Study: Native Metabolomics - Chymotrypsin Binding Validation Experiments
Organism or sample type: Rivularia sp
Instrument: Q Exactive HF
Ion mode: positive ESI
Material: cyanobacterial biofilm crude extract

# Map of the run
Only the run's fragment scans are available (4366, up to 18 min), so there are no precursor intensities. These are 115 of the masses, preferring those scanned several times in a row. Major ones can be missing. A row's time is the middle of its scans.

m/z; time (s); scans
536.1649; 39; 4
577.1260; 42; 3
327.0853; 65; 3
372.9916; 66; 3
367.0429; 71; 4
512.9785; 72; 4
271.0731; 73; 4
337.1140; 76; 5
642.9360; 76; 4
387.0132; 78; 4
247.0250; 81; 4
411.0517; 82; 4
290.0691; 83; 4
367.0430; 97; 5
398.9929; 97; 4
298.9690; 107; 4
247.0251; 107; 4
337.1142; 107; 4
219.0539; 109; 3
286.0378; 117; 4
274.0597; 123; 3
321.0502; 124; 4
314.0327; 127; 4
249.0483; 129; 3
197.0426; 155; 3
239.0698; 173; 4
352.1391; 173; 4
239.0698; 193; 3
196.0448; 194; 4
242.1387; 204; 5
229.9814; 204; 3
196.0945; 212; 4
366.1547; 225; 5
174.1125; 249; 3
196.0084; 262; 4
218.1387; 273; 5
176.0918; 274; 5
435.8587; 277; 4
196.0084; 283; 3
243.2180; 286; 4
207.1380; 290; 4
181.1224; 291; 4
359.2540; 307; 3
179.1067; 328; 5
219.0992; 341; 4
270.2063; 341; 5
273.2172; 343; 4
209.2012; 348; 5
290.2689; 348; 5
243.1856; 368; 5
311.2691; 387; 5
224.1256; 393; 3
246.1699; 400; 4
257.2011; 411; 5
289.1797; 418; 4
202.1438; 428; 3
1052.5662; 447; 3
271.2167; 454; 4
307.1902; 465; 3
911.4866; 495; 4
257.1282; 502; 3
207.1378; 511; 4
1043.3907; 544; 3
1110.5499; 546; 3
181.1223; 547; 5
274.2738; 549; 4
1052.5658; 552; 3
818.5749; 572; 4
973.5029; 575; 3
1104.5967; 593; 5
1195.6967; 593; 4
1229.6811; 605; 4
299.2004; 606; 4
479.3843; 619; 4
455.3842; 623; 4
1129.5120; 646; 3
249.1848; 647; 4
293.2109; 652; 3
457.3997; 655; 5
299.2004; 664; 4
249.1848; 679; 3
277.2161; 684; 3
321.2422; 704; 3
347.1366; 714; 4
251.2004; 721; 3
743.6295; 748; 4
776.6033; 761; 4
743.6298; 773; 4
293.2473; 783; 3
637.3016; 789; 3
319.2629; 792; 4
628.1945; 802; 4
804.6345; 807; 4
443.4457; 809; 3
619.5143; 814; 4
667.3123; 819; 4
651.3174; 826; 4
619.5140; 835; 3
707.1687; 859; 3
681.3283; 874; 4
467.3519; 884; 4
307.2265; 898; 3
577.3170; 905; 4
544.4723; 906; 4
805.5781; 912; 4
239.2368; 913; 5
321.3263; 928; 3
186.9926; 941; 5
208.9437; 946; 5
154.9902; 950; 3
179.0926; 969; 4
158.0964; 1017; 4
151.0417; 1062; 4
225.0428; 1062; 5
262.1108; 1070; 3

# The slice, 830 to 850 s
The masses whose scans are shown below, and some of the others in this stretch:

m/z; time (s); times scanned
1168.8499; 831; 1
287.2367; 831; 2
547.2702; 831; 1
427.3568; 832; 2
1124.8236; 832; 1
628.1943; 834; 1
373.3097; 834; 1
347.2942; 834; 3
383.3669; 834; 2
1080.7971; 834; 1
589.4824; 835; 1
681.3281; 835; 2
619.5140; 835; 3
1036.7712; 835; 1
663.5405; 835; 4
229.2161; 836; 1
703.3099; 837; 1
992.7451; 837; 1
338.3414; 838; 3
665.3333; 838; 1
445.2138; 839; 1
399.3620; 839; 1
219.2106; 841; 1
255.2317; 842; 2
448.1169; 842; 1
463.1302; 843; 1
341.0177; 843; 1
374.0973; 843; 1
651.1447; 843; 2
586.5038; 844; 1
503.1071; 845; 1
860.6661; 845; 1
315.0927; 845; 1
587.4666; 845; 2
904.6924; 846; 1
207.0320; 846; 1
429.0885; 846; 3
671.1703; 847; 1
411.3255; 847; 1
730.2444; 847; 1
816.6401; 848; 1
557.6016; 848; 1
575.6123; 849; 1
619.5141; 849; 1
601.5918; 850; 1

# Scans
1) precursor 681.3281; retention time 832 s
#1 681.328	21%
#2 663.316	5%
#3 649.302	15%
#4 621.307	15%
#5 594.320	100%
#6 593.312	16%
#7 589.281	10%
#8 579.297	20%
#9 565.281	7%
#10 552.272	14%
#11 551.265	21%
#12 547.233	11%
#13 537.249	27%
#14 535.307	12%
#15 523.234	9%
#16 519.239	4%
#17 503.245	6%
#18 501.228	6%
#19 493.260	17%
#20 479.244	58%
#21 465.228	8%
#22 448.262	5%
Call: Candidate ion formulas, none certain: C38H49O11+, score 0.51; C39H45N4O7+, score 0.13. If right, neutral C38H48O11, [M+H]+. Assuming C38H49O11+: fragments: 649.302 C37H45O10+, 621.307 C36H45O9+, 593.312 C35H45O8+, 589.281 C35H41O8+, 579.297 C34H43O8+, 565.281 C33H41O8+, 551.265 C32H39O8+, 547.233 C32H35O8+, 537.249 C31H37O8+, 535.307 C33H43O6+, 523.234 C30H35O8+, 519.239 C31H35O7+, 503.245 C31H35O6+, 501.228 C31H33O6+, 493.260 C30H37O6+, 479.244 C29H35O6+, 465.228 C28H33O6+.

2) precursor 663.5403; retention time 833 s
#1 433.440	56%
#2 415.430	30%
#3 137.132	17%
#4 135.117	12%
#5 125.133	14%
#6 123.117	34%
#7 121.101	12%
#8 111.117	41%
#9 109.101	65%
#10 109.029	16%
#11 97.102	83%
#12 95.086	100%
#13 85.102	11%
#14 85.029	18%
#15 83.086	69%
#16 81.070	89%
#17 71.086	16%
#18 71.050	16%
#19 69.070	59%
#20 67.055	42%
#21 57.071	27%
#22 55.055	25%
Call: Tentative composition C37H75O9+. Estimated probability 0.67.
Peak assignments:
  55.055: C4H7+
  57.071: C4H9+
  67.055: C5H7+
  69.070: C5H9+
  71.050: C4H7O+
  71.086: C5H11+
  81.070: C6H9+
  83.086: C6H11+
  85.029: C4H5O2+
  85.102: C6H13+
  95.086: C7H11+
  97.102: C7H13+
  109.029: C6H5O2+
  109.101: C8H13+
  111.117: C8H15+
  121.101: C9H13+
  123.117: C9H15+
  125.133: C9H17+
  135.117: C10H15+
  137.132: C10H17+

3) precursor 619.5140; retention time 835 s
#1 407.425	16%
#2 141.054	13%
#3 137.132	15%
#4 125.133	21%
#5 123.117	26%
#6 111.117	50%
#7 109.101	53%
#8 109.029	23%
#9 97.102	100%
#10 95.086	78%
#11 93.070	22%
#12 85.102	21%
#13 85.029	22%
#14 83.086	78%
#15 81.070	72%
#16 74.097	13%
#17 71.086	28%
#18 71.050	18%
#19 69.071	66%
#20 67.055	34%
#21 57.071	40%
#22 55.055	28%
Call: C35H71O8+; most likely C35H70O8 as [M+H]+. No structure assigned. Estimated probability 0.78.
Peak assignments:
  55.055: C4H7+
  57.071: C4H9+
  67.055: C5H7+
  69.071: C5H9+
  71.050: C4H7O+
  71.086: C5H11+
  81.070: C6H9+
  83.086: C6H11+
  85.029: C4H5O2+
  85.102: C6H13+
  93.070: C7H9+
  95.086: C7H11+
  97.102: C7H13+
  109.029: C6H5O2+
  109.101: C8H13+
  111.117: C8H15+
  123.117: C9H15+
  125.133: C9H17+
  137.132: C10H17+
  141.054: C7H9O3+
  407.425: C28H55O+

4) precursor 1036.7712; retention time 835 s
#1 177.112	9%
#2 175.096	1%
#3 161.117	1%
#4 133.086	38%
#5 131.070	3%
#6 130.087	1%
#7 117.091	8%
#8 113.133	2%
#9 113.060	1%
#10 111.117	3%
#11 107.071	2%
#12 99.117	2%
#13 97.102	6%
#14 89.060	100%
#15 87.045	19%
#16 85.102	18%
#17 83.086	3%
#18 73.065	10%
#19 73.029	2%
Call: C52H110NO18+; most likely C52H106O18 as [M+NH4]+. No structure assigned. Estimated probability 0.84.
Structure candidates for C52H106O18 [M+NH4]+, most likely first:
  CCCCCCCCCCCCCCCCCCOCCOCCOCCOCCOCCOCCOCCOCCOCCOCCOCCOCCOCCOCCOCCOCCOCCO 0.48
  none of these 0.52
Peak assignments:
  73.065: C4H9O+
  85.102: C6H13+
  87.045: C4H7O2+
  89.060: C4H9O2+
  97.102: C7H13+
  117.091: C6H13O2+
  133.086: C6H13O3+
  177.112: C8H17O4+

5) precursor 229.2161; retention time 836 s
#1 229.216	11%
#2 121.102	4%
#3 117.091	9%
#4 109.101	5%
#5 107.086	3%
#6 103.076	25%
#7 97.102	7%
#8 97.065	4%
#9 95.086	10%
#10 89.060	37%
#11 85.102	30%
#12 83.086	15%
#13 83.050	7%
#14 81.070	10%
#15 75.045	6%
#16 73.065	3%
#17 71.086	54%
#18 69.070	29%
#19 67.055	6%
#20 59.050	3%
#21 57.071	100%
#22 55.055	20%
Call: Tentatively Myristic acid, CCCCCCCCCCCCCC(=O)O or a related isomer (C14H28O2, [M+H]+). Estimated probability 0.65.
Structure candidates for C14H28O2 [M+H]+, most likely first:
  Myristic acid, CCCCCCCCCCCCCC(=O)O 0.30
  none of these 0.70
Peak assignments:
  55.055: C4H7+
  57.071: C4H9+
  67.055: C5H7+
  69.070: C5H9+
  71.086: C5H11+
  75.045: C3H7O2+
  81.070: C6H9+
  83.050: C5H7O+
  83.086: C6H11+
  85.102: C6H13+
  95.086: C7H11+
  97.065: C6H9O+
  97.102: C7H13+
  103.076: C5H11O2+
  109.101: C8H13+
  117.091: C6H13O2+
  229.216: precursor

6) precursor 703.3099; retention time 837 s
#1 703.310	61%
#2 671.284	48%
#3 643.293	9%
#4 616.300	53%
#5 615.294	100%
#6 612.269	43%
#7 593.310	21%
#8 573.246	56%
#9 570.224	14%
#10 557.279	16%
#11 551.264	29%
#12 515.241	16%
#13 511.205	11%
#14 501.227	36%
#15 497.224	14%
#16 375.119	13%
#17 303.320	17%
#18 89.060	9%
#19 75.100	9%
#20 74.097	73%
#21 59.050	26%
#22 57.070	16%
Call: Small ions: 89.060 C4H9O2+, 74.097 C4H12N+, 57.070 C4H9+.

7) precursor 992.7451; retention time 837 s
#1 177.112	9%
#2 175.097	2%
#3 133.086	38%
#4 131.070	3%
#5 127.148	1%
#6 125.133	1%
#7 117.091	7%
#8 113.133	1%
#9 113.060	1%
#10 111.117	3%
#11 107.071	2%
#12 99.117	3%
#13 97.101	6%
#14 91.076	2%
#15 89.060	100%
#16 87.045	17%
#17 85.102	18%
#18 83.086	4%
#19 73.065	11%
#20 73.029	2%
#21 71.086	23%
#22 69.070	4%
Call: Tentatively CCCCCCCCCCCCCCCCCCOCCOCCOCCOCCOCCOCCOCCOCCOCCOCCOCCOCCOCCOCCOCCOCCO or a related isomer (C50H102O17, [M+NH4]+). Estimated probability 0.51.
Peak assignments:
  69.070: C5H9+
  71.086: C5H11+
  73.065: C4H9O+
  83.086: C6H11+
  85.102: C6H13+
  87.045: C4H7O2+
  89.060: C4H9O2+
  97.101: C7H13+
  117.091: C6H13O2+
  133.086: C6H13O3+
  177.112: C8H17O4+

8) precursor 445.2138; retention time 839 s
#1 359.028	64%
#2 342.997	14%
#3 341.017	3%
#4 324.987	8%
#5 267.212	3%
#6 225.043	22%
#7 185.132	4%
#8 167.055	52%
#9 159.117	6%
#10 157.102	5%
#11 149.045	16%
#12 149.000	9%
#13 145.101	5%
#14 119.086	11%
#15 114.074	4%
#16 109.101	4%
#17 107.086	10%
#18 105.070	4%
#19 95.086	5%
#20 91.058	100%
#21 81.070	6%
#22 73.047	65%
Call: Small ions: 159.117 C12H15+, 149.045 C5H9O5+, 119.086 C9H11+, 107.086 C8H11+, 81.070 C6H9+.

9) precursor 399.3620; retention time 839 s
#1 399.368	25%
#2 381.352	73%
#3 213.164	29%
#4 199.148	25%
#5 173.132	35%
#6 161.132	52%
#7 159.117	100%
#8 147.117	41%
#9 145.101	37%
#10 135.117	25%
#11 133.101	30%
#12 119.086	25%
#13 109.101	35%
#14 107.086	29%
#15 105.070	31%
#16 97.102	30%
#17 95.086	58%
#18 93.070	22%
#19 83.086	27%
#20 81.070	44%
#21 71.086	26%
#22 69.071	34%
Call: Ion formula C28H47O+; adduct and structure open. Estimated probability 1.00. Likely class: Steroids and steroid derivatives.
Peak assignments:
  69.071: C5H9+
  71.086: C5H11+
  81.070: C6H9+
  83.086: C6H11+
  93.070: C7H9+
  95.086: C7H11+
  97.102: C7H13+
  105.070: C8H9+
  107.086: C8H11+
  109.101: C8H13+
  119.086: C9H11+
  133.101: C10H13+
  135.117: C10H15+
  145.101: C11H13+
  147.117: C11H15+
  159.117: C12H15+
  161.132: C12H17+
  173.132: C13H17+
  199.148: C15H19+
  213.164: C16H21+
  381.352: C28H45+ loss of H2O
  399.368: precursor

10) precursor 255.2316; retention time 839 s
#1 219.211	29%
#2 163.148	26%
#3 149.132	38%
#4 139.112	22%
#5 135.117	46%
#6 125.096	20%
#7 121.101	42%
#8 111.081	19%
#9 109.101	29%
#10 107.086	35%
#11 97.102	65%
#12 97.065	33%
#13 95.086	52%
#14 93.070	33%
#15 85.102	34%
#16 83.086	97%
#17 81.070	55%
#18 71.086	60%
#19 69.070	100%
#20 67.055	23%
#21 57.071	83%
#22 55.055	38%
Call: Ion formula C16H31O2+; adduct and structure open. Estimated probability 1.00. Likely class: Fatty Acyls.
Peak assignments:
  55.055: C4H7+
  57.071: C4H9+
  67.055: C5H7+
  69.070: C5H9+
  71.086: C5H11+
  81.070: C6H9+
  83.086: C6H11+
  85.102: C6H13+
  93.070: C7H9+
  95.086: C7H11+
  97.065: C6H9O+
  97.102: C7H13+
  107.086: C8H11+
  109.101: C8H13+
  111.081: C7H11O+
  121.101: C9H13+
  125.096: C8H13O+
  135.117: C10H15+
  139.112: C9H15O+
  219.211: C16H27+ loss of 2 H2O

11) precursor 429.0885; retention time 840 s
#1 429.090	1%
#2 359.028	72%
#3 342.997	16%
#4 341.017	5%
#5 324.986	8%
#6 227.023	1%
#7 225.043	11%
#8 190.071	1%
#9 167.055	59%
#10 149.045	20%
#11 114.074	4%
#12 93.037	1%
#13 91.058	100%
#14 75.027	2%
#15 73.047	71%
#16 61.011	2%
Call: Reads as siloxane background ion. Estimated probability 0.95.

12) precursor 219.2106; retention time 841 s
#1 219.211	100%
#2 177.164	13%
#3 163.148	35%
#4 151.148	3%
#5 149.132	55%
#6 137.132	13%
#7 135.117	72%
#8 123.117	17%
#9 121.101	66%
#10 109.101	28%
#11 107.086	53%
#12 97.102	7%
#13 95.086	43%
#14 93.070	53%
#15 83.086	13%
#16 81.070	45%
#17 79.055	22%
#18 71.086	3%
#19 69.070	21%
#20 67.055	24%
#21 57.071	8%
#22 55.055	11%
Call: Ion formula C16H27+; adduct and structure open. Estimated probability 1.00.
Peak assignments:
  55.055: C4H7+
  57.071: C4H9+
  67.055: C5H7+
  69.070: C5H9+
  71.086: C5H11+
  79.055: C6H7+
  81.070: C6H9+
  83.086: C6H11+
  93.070: C7H9+
  95.086: C7H11+
  97.102: C7H13+
  107.086: C8H11+
  109.101: C8H13+
  121.101: C9H13+ loss of C7H14
  123.117: C9H15+ loss of C7H12
  135.117: C10H15+ loss of C6H12
  137.132: C10H17+ loss of C6H10
  149.132: C11H17+ loss of C5H10
  151.148: C11H19+ loss of C5H8
  163.148: C12H19+ loss of C4H8
  177.164: C13H21+ loss of C3H6
  219.211: precursor

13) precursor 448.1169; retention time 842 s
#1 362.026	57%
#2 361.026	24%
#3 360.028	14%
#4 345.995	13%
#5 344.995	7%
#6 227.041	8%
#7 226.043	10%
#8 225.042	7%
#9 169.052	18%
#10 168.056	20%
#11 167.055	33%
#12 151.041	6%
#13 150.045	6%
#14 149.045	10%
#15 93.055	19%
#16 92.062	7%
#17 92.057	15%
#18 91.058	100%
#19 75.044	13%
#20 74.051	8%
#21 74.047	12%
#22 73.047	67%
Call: Small ions: 168.056 C10H6N3+, 149.045 C5H9O5+, 93.055 C3H9O3+, 75.044 C3H7O2+.

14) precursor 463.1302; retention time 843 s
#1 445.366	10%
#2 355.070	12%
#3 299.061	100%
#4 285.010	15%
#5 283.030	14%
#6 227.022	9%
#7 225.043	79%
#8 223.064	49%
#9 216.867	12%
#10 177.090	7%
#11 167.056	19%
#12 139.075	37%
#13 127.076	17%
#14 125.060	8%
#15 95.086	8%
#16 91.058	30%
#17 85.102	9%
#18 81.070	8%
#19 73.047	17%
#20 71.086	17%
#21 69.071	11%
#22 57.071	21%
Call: Reads as siloxane background ion. Estimated probability 0.97.

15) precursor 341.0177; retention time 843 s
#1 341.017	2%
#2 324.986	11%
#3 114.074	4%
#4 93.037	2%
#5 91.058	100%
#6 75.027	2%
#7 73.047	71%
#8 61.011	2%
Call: Reads as metal adduct ion. Estimated probability 0.82.

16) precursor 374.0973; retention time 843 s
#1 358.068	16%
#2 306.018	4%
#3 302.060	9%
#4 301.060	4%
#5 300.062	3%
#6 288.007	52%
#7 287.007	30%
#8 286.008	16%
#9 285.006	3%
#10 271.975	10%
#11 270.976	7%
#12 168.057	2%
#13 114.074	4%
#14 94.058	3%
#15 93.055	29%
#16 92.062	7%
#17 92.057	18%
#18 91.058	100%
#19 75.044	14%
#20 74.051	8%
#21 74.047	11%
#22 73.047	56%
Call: Small ions: 93.055 C3H9O3+, 75.044 C3H7O2+.

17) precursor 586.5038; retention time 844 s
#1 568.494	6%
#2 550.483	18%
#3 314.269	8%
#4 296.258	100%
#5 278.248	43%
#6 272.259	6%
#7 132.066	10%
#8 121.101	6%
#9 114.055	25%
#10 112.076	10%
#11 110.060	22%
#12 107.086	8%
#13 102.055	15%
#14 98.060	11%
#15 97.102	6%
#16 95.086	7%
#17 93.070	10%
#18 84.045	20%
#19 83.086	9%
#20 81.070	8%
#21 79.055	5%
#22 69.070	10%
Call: A weak lead: Cer 34:1;O5, C34H67NO6, [M+H]+. Estimated probability 0.78.
Peak assignments:
  69.070: C5H9+
  79.055: C6H7+
  81.070: C6H9+
  83.086: C6H11+
  84.045: C4H6NO+
  93.070: C7H9+
  95.086: C7H11+
  97.102: C7H13+
  98.060: C5H8NO+
  102.055: C4H8NO2+
  107.086: C8H11+
  110.060: C6H8NO+
  112.076: C6H10NO+
  114.055: C5H8NO2+
  121.101: C9H13+
  132.066: C5H10NO3+
  272.259: C16H34NO2+
  278.248: C18H32NO+
  296.258: C18H34NO2+
  550.483: C34H64NO4+ loss of 2 H2O
  568.494: C34H66NO5+ loss of H2O

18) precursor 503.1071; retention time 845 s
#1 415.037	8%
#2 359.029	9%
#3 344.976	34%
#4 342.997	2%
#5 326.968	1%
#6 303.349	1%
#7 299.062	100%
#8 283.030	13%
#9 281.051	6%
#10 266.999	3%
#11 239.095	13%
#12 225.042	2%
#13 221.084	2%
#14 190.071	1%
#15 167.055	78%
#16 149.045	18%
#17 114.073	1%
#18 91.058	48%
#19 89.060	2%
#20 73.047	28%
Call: Reads as siloxane background ion. Estimated probability 0.95.

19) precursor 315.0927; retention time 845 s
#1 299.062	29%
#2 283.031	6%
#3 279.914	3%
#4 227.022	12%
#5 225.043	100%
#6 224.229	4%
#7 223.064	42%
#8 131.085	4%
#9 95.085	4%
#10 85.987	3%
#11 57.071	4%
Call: Reads as siloxane background ion. Estimated probability 0.95.

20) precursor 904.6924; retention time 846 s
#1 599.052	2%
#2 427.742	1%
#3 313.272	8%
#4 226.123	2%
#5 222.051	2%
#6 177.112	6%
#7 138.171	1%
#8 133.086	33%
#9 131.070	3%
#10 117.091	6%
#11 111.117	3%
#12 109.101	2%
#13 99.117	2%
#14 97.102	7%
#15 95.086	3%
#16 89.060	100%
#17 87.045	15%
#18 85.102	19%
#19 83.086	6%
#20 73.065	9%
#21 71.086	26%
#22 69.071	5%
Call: C46H98NO15+; most likely C46H94O15 as [M+NH4]+. No structure assigned. Estimated probability 0.95.
Structure candidates for C46H94O15 [M+NH4]+, most likely first:
  CCCCCCCCCCCCCCCCCCOCCOCCOCCOCCOCCOCCOCCOCCOCCOCCOCCOCCOCCOCCO 0.49
  none of these 0.51
Peak assignments:
  69.071: C5H9+
  71.086: C5H11+
  73.065: C4H9O+
  83.086: C6H11+
  85.102: C6H13+
  87.045: C4H7O2+
  89.060: C4H9O2+
  97.102: C7H13+
  117.091: C6H13O2+
  133.086: C6H13O3+
  177.112: C8H17O4+

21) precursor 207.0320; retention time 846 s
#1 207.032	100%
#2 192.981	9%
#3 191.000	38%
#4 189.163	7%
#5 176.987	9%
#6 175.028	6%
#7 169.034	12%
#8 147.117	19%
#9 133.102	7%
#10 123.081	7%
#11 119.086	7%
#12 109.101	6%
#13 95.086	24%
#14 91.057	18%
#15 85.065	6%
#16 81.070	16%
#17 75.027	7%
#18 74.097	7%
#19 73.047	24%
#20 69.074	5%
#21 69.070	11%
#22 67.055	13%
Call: Small ions: 81.070 C6H9+, 69.070 C5H9+, 67.055 C5H7+.

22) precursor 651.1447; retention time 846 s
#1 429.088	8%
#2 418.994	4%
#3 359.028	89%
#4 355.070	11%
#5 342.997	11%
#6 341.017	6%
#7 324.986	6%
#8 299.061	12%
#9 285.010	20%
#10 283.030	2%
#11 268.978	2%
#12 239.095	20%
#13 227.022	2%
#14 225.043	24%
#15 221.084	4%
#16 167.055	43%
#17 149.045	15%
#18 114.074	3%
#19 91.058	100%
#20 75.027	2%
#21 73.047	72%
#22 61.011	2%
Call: Reads as siloxane background ion. Estimated probability 0.95.

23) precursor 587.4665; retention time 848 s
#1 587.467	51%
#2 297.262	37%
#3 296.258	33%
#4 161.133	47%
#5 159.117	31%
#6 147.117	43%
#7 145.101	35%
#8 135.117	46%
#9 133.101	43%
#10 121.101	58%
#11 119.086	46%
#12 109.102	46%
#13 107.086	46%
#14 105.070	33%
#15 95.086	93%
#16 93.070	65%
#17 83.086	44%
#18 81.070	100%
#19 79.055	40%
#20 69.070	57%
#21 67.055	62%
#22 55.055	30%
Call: Tentative composition C37H63O5+.
Peak assignments:
  55.055: C4H7+
  67.055: C5H7+
  69.070: C5H9+
  79.055: C6H7+
  81.070: C6H9+
  83.086: C6H11+
  93.070: C7H9+
  95.086: C7H11+
  105.070: C8H9+
  107.086: C8H11+
  109.102: C8H13+
  119.086: C9H11+
  121.101: C9H13+
  133.101: C10H13+
  135.117: C10H15+
  145.101: C11H13+
  147.117: C11H15+
  159.117: C12H15+
  161.133: C12H17+
  587.467: precursor

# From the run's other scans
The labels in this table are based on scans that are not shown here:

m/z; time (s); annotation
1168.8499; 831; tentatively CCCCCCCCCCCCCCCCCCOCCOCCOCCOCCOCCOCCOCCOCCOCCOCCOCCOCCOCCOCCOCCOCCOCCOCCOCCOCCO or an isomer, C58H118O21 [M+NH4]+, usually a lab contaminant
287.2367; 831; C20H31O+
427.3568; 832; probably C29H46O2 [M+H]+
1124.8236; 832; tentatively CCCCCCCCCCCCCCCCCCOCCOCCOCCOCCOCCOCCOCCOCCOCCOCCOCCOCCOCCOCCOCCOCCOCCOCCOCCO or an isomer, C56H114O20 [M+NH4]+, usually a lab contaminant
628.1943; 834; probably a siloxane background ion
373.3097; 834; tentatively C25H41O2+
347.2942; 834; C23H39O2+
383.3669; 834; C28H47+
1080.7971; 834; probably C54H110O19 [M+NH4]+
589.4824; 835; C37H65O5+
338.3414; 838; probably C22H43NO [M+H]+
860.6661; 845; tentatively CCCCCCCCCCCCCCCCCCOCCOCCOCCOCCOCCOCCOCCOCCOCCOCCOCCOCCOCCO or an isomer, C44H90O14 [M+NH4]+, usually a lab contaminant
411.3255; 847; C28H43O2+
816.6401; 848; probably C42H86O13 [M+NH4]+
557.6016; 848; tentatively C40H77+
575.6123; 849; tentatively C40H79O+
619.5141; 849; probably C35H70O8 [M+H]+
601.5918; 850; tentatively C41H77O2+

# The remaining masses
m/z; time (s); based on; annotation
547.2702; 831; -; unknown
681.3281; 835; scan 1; unknown
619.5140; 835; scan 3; probably C35H70O8 [M+H]+
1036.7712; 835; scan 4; probably C52H106O18 [M+NH4]+
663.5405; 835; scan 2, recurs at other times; tentatively C37H75O9+ (perhaps background, or a peak's tail)
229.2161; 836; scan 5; tentatively Myristic acid or an isomer, C14H28O2 [M+H]+
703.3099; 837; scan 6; unknown
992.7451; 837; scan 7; tentatively CCCCCCCCCCCCCCCCCCOCCOCCOCCOCCOCCOCCOCCOCCOCCOCCOCCOCCOCCOCCOCCOCCO or an isomer, C50H102O17 [M+NH4]+, usually a lab contaminant
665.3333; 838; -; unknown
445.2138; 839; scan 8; unknown
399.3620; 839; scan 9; C28H47O+
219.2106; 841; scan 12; C16H27+
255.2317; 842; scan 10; C16H31O2+
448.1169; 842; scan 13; unknown
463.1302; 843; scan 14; probably a siloxane background ion
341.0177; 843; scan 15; probably a metal adduct ion
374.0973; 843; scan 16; unknown
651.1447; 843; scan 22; probably a siloxane background ion
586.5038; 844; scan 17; tentatively Cer 34:1;O5, C34H67NO6 [M+H]+
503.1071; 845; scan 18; probably a siloxane background ion
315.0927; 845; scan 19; probably a siloxane background ion
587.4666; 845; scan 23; tentatively C37H63O5+
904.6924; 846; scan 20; probably C46H94O15 [M+NH4]+
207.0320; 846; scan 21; unknown
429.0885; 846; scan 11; probably a siloxane background ion
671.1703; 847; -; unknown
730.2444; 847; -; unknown